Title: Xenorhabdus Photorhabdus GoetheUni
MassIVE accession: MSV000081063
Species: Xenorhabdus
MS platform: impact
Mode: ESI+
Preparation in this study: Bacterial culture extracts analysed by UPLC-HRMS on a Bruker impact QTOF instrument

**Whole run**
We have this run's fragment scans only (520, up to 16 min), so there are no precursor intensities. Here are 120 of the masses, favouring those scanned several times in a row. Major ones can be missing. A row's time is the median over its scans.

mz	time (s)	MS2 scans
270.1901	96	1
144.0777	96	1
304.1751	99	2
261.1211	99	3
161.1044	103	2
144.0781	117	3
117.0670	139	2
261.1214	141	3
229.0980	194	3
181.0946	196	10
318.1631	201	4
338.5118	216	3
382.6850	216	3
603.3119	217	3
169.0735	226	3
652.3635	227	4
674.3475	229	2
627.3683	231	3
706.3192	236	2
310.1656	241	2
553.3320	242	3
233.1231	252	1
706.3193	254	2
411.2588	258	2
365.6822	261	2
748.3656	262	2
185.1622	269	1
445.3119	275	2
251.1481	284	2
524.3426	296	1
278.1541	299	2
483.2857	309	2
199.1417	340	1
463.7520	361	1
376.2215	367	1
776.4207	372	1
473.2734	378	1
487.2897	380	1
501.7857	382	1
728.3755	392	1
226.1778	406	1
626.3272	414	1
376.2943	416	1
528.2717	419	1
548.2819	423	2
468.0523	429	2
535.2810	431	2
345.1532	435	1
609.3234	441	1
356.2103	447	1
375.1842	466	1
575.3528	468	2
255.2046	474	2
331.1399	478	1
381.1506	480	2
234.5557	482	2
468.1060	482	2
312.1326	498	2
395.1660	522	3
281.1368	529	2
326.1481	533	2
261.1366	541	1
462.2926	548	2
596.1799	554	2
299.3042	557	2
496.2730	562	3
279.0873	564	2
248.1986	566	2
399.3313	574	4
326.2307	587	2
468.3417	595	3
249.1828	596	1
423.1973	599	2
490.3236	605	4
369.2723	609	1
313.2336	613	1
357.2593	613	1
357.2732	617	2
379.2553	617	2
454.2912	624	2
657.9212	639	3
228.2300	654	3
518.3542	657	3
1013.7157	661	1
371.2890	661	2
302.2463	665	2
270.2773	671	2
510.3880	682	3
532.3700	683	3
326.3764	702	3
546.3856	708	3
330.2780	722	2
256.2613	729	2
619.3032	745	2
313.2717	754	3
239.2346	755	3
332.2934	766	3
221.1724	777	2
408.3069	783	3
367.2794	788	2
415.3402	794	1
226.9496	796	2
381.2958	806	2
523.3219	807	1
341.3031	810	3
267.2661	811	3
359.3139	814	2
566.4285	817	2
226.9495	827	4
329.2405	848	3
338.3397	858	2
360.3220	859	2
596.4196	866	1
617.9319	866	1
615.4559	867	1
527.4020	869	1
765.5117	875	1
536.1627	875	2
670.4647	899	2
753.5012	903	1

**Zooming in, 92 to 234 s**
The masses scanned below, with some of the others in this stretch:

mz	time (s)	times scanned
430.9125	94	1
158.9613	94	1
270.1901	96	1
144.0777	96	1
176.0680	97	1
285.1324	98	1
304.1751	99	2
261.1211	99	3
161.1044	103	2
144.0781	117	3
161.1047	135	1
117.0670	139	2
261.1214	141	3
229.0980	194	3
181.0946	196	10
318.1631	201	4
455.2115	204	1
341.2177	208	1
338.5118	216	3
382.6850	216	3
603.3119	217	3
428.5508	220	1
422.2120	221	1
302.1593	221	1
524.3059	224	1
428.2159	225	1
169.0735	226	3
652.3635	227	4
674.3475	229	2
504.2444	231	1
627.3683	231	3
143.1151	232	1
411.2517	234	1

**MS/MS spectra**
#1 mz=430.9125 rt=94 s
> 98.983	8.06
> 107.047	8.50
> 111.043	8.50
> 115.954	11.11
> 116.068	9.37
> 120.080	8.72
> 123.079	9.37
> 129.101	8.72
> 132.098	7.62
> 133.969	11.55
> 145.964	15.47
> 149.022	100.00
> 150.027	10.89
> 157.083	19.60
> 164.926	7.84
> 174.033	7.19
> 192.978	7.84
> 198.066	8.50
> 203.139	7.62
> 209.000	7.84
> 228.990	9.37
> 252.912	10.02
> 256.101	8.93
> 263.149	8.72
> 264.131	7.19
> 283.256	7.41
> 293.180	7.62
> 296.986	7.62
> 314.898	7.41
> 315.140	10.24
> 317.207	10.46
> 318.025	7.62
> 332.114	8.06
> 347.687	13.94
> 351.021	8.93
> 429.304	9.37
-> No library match. Formula: undetermined. By mass alone: 120.080 C8H10N+.

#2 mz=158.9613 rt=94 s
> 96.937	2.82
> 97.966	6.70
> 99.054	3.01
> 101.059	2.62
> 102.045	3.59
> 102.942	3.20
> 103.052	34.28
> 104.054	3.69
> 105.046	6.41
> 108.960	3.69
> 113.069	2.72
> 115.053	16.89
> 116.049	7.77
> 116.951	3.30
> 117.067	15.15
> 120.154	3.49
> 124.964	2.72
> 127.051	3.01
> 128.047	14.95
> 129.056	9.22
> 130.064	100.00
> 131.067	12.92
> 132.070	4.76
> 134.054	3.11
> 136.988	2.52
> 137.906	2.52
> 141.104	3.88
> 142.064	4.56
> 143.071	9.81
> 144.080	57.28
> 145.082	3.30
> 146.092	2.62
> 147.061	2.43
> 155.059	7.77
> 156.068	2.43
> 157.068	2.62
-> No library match. Formula: undetermined.

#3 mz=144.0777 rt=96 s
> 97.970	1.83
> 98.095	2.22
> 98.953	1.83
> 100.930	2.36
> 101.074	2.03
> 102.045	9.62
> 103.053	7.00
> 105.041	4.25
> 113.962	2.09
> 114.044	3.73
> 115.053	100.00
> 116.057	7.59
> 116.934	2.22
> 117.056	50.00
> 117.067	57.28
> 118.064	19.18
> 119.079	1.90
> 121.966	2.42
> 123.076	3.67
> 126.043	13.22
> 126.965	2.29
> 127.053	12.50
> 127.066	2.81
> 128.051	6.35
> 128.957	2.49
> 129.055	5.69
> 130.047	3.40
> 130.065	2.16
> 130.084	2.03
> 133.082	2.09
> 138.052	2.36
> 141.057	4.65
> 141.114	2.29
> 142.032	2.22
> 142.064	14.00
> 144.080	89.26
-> Ion formula C10H10N+; adduct and structure open. Confidence 0.92.
Peak assignments: m/z 103.053 C8H7+ (loss of C2H3N); m/z 115.053 C9H7+ (loss of CH3N); m/z 117.056 C8H7N+•; m/z 118.064 C8H8N+ (loss of C2H2); m/z 127.053 C10H7+ (loss of NH3); m/z 144.080 C10H10N+ precursor

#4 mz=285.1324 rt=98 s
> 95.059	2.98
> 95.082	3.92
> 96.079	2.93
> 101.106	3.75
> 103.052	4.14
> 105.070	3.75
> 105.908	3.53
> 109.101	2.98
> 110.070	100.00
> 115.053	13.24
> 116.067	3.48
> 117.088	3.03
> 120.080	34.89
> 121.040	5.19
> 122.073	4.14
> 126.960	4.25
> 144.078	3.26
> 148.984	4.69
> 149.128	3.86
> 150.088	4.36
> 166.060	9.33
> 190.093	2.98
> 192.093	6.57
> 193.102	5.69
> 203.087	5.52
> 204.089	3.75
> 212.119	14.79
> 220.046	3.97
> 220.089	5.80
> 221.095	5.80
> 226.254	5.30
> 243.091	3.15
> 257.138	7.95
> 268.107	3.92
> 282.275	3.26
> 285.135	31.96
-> Ion formula probably C15H17N4O2+. Confidence 0.56.
Possible structures for C15H16N4O2 [M+H]+ (probability): CYCLO(-HIS-PHE), O=C1NC(Cc2cnc[nH]2)C(=O)NC1Cc1ccccc1, p=0.16; something else, p=0.84
Peak assignments: m/z 110.070 C5H8N3+; m/z 115.053 C9H7+; m/z 120.080 C8H10N+; m/z 121.040 C6H5N2O+; m/z 166.060 C7H8N3O2+; m/z 257.138 C14H17N4O+ (loss of CO); m/z 285.135 C15H17N4O2+ precursor

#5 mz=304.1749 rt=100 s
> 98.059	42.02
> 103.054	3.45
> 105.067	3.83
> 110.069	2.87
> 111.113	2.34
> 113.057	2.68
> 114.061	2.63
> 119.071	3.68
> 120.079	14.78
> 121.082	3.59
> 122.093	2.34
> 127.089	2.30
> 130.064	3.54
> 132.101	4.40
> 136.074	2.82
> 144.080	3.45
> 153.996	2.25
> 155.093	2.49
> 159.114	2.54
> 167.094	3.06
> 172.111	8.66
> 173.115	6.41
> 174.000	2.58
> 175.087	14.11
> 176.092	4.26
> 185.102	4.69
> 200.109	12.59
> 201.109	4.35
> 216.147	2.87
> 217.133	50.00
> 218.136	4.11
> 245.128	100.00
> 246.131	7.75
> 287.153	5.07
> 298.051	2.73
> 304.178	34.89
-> Ion formula C15H22N5O2+; adduct and structure open. A better scan would help confirm this.

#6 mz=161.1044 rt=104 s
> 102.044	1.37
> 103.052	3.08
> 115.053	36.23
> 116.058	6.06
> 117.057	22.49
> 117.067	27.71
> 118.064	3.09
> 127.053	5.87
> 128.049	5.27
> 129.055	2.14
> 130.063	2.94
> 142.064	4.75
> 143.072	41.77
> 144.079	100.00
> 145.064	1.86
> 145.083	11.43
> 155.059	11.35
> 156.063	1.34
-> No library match. Formula: undetermined. By mass alone: 144.079 C10H10N+, 115.053 C9H7+.

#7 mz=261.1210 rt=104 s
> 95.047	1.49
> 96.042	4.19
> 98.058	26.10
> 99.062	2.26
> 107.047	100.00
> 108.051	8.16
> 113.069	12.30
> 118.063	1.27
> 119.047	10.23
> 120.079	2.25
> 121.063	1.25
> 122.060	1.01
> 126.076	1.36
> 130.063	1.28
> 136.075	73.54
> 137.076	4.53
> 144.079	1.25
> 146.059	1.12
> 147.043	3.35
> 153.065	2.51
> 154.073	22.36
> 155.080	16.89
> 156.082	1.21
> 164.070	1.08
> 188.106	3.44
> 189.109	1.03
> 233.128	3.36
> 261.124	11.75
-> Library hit: cyclo(tyrosyl-prolyl); C14H16N2O3; [M+H]+; O=C1C(Cc2ccc(O)cc2)N=C(O)C2CCCN12.
Peak assignments: m/z 95.047 C6H7O+ (piece *c1ccc(O)cc1); m/z 107.047 C7H7O+ hydroxybenzyl; m/z 113.069 C5H9N2O+; m/z 118.063 C8H8N+; m/z 119.047 C8H7O+; m/z 136.075 C8H10NO+ tyrosine immonium; m/z 147.043 C9H7O2+; m/z 153.065 C7H9N2O2+ (piece *C1N=C(O)C2CCCN2C1=O); m/z 154.073 C7H10N2O2+•; m/z 155.080 C7H11N2O2+ (piece *C1N=C(O)C2CCCN2C1=O); m/z 188.106 C12H14NO+ (loss of C2H3NO2); m/z 261.124 C14H17N2O3+ precursor

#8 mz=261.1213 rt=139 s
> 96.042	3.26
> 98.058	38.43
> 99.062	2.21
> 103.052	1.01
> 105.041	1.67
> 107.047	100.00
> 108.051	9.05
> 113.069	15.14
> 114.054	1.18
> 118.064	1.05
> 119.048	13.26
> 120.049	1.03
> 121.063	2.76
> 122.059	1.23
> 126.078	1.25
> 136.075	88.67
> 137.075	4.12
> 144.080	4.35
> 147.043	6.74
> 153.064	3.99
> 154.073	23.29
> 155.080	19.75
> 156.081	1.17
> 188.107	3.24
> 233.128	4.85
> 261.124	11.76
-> cyclo(tyrosyl-prolyl), C14H16N2O3, [M+H]+, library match (level 2). SMILES O=C1C(Cc2ccc(O)cc2)N=C(O)C2CCCN12 Stereochemistry is not determined.
Peak assignments: m/z 98.058 C5H8NO+; m/z 107.047 C7H7O+ hydroxybenzyl; m/z 113.069 C5H9N2O+; m/z 114.054 C5H8NO2+; m/z 118.064 C8H8N+; m/z 119.048 C8H7O+; m/z 136.075 C8H10NO+ tyrosine immonium; m/z 147.043 C9H7O2+; m/z 153.064 C7H9N2O2+ (piece *C1N=C(O)C2CCCN2C1=O); m/z 154.073 C7H10N2O2+•; m/z 155.080 C7H11N2O2+ (piece *C1N=C(O)C2CCCN2C1=O); m/z 261.124 C14H17N2O3+ precursor

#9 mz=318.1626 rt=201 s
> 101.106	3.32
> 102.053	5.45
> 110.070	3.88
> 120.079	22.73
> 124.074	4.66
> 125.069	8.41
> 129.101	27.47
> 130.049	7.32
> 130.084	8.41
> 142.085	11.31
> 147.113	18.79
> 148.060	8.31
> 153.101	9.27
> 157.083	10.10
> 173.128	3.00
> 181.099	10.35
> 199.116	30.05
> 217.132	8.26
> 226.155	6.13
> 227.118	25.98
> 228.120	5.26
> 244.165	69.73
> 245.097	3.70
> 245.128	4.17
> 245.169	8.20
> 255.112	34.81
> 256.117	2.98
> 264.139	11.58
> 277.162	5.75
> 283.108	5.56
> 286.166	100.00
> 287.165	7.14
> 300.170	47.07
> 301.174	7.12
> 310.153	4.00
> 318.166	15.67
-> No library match. Formula: undetermined. By mass alone: 153.101 C8H13N2O+, 120.079 C8H10N+, 102.053 C4H8NO2+. Possible markers: 120.079 (phenylalanine immonium).

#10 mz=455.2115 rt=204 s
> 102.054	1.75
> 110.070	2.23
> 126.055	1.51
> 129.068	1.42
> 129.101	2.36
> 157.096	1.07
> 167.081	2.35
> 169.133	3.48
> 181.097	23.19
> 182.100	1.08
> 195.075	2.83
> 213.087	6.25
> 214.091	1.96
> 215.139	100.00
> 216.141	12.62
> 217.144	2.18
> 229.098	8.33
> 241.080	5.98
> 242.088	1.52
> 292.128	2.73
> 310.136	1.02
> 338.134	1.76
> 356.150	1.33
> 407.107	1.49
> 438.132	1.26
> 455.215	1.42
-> Ion formula probably C20H31N4O8+. Confidence 0.85.
Peak assignments: m/z 215.139 C13H17N3+•; m/z 229.098 C18H13+; m/z 241.080 C10H13N2O5+; m/z 455.215 C20H31N4O8+ precursor

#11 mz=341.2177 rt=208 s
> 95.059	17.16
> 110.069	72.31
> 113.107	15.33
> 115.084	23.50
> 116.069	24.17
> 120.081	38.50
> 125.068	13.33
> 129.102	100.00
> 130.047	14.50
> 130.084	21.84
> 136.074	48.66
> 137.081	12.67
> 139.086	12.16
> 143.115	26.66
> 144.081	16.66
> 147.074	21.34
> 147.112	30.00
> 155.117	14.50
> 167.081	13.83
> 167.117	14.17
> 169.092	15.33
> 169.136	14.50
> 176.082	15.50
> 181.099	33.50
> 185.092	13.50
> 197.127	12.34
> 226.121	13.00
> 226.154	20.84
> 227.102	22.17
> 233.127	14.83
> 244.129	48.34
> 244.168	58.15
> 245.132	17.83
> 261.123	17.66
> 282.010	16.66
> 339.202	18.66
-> [M+H]+ of C16H28N4O4; a weak lead is prolylprolyllysine, NCCCCC(NC(=O)C1CCCN1C(=O)C1CCCN1)C(=O)O or something close to it. A better scan would help confirm this. Confidence 0.58.
Possible structures for C16H28N4O4 [M+H]+ (probability): prolylprolyllysine, NCCCCC(NC(=O)C1CCCN1C(=O)C1CCCN1)C(=O)O, p=0.06; Pro-Lys-Pro, NCCCCC(NC(=O)C1CCCN1)C(=O)N1CCCC1C(=O)O, p=0.05; something else, p=0.89
Peak assignments: m/z 95.059 C5H7N2+; m/z 113.107 C6H13N2+; m/z 116.069 C5H10NO2+; m/z 120.081 C8H10N+; m/z 129.102 C6H13N2O+; m/z 130.084 C6H12NO2+; m/z 136.074 C8H10NO+; m/z 137.081 C6H9N4+; m/z 139.086 C7H11N2O+; m/z 147.112 C6H15N2O2+; m/z 155.117 C8H15N2O+; m/z 167.117 C9H15N2O+; m/z 176.082 C11H12O2+•; m/z 181.099 C14H13+; m/z 197.127 C10H17N2O2+; m/z 226.121 C15H16NO+; m/z 227.102 C10H15N2O4+; m/z 233.127 C13H17N2O2+; m/z 244.129 C13H16N4O+•

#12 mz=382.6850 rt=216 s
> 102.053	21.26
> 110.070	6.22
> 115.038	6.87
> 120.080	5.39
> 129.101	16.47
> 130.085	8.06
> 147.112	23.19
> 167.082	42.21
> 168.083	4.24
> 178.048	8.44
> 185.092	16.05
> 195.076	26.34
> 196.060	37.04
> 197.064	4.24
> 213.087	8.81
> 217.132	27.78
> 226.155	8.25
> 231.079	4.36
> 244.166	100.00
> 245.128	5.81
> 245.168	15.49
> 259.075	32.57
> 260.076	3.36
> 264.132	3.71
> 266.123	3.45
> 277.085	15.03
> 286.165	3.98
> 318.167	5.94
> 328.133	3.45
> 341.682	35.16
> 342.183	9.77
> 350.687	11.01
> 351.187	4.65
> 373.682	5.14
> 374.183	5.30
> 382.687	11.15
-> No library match. Formula: undetermined. By mass alone: 120.080 C8H10N+, 115.038 C5H7O3+, 110.070 C5H8N3+.

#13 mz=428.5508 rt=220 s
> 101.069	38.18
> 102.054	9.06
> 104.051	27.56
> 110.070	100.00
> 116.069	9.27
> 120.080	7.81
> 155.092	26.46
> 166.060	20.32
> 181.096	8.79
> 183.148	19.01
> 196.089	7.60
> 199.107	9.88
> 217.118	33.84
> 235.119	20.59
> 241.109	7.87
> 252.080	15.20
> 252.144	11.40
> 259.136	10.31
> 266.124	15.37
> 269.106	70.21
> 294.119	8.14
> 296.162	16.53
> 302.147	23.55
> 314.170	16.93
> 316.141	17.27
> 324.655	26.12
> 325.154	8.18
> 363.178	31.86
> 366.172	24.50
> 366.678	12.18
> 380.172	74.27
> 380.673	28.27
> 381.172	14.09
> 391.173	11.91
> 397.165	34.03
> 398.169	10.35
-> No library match. Formula: undetermined. By mass alone: 120.080 C8H10N+, 116.069 C5H10NO2+, 110.070 C5H8N3+, 102.054 C4H8NO2+, 101.069 C4H9N2O+. Possible markers: 110.070 (histidine immonium).

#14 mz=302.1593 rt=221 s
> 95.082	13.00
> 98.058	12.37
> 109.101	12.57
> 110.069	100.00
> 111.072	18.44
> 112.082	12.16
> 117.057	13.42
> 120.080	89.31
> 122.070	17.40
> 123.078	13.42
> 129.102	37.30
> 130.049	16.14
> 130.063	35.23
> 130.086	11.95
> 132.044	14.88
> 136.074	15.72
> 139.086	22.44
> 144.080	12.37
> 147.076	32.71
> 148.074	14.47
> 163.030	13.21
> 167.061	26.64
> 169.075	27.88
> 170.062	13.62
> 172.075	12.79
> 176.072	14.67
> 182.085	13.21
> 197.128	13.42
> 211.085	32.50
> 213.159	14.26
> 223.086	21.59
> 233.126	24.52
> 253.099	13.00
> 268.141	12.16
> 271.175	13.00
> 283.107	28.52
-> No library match. Formula: undetermined. By mass alone: 139.086 C7H11N2O+, 130.063 C9H8N+, 130.049 C5H8NO3+, 129.102 C6H13N2O+, 122.070 C6H8N3+, 120.080 C8H10N+, 109.101 C8H13+. Possible markers: 130.063 (indole methylene), 120.080 (phenylalanine immonium).

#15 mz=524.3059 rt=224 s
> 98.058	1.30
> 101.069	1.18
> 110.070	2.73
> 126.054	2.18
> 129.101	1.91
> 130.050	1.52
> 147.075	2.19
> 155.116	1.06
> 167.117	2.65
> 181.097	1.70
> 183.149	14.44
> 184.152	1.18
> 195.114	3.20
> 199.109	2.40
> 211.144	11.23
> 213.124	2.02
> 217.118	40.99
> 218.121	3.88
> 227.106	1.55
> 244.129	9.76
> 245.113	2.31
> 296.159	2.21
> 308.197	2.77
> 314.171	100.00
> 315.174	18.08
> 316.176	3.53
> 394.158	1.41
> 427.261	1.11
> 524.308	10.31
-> Likely formula C25H41N5O7 ([M+H]+, ion C25H42N5O7+). Confidence 0.97.
Possible structures for C25H41N5O7 [M+H]+ (probability): CCC(C)C(NC(=O)C1CCCN1)C(=O)N1CCCC1C(=O)N1CCCC1C(=O)NC(C(=O)O)C(C)O (in silico), p=0.16; CC(C)CC(NC(=O)C1CCCN1)C(=O)N1CCCC1C(=O)N1CCCC1C(=O)NC(C(=O)O)C(C)O (in silico), p=0.08; something else, p=0.76
Peak assignments: m/z 183.149 C10H19N2O+; m/z 217.118 C12H15N3O+•; m/z 314.171 C19H24NO3+; m/z 524.308 C25H42N5O7+ precursor

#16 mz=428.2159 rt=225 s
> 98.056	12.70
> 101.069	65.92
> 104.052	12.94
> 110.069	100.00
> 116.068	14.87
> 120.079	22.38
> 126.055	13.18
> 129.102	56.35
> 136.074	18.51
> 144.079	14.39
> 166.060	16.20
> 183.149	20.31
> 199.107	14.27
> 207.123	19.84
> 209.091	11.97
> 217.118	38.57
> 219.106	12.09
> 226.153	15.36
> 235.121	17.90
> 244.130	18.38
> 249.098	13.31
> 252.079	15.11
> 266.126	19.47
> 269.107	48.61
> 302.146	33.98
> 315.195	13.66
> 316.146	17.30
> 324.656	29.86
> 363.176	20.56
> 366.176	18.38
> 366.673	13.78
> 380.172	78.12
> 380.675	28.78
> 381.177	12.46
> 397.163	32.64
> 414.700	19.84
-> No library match. Formula: undetermined. By mass alone: 144.079 C10H10N+, 129.102 C6H13N2O+, 126.055 C6H8NO2+, 101.069 C4H9N2O+.

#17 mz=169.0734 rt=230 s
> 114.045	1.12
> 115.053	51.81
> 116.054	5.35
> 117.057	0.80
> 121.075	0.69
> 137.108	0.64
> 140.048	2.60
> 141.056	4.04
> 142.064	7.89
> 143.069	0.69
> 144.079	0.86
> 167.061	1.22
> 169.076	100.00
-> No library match. Formula: undetermined. By mass alone: 142.064 C10H8N+, 115.053 C9H7+.

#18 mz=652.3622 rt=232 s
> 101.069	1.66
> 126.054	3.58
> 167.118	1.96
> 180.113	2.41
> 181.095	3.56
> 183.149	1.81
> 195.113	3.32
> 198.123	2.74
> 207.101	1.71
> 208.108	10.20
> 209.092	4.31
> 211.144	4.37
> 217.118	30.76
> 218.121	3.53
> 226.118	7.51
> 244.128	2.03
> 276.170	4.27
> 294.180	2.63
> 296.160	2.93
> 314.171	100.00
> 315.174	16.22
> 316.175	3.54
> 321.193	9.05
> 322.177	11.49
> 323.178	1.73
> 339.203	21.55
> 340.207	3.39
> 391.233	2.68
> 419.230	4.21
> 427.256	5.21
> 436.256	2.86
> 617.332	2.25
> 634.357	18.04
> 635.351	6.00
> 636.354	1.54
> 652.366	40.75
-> Likely formula C30H49N7O9 ([M+H]+, ion C30H50N7O9+). Confidence 0.95. Likely class: Polypeptides.
Possible structures for C30H49N7O9 [M+H]+ (probability): CC(C)CC(NC(=O)C1CCCN1C(=O)C(N)CCC(N)=O)C(=O)N1CCCC1C(=O)N1CCCC1C(=O)NC(C(=O)O)C(C)O (in silico), p=0.16; something else, p=0.84
Peak assignments: m/z 208.108 C12H16O3+•; m/z 217.118 C10H13N6+; m/z 321.193 C21H25N2O+; m/z 322.177 C21H24NO2+; m/z 339.203 C21H27N2O2+; m/z 427.256 C25H35N2O4+; m/z 652.366 C30H50N7O9+ precursor

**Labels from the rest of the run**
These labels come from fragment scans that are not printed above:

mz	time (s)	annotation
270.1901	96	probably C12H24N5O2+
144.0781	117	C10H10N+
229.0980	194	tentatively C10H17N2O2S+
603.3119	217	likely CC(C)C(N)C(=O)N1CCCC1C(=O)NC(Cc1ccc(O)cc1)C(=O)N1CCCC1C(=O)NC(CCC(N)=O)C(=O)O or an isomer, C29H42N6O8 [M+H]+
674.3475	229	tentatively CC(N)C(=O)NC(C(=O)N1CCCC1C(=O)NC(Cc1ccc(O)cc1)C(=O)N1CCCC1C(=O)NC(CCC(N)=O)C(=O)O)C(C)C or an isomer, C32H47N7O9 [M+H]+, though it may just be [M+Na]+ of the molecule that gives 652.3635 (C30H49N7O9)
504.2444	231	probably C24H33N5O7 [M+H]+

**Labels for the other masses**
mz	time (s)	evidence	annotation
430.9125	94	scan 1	unassigned
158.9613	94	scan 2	unassigned
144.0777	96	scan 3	C10H10N+
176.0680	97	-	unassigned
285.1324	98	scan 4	tentatively C15H17N4O2+
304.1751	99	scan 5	probably C15H22N5O2+
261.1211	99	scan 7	putatively cyclo(tyrosyl-prolyl), C14H16N2O3 [M+H]+
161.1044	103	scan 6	unassigned
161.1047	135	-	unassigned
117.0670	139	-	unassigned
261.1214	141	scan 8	putatively cyclo(tyrosyl-prolyl), C14H16N2O3 [M+H]+
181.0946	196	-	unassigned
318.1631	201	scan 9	unassigned
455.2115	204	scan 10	tentatively C20H31N4O8+
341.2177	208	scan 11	tentatively prolylprolyllysine or an isomer, C16H28N4O4 [M+H]+
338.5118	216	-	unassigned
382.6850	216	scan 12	unassigned
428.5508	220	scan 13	unassigned
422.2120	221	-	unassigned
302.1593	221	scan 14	unassigned
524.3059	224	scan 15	probably C25H41N5O7 [M+H]+
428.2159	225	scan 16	unassigned
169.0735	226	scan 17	unassigned
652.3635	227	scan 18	probably C30H49N7O9 [M+H]+
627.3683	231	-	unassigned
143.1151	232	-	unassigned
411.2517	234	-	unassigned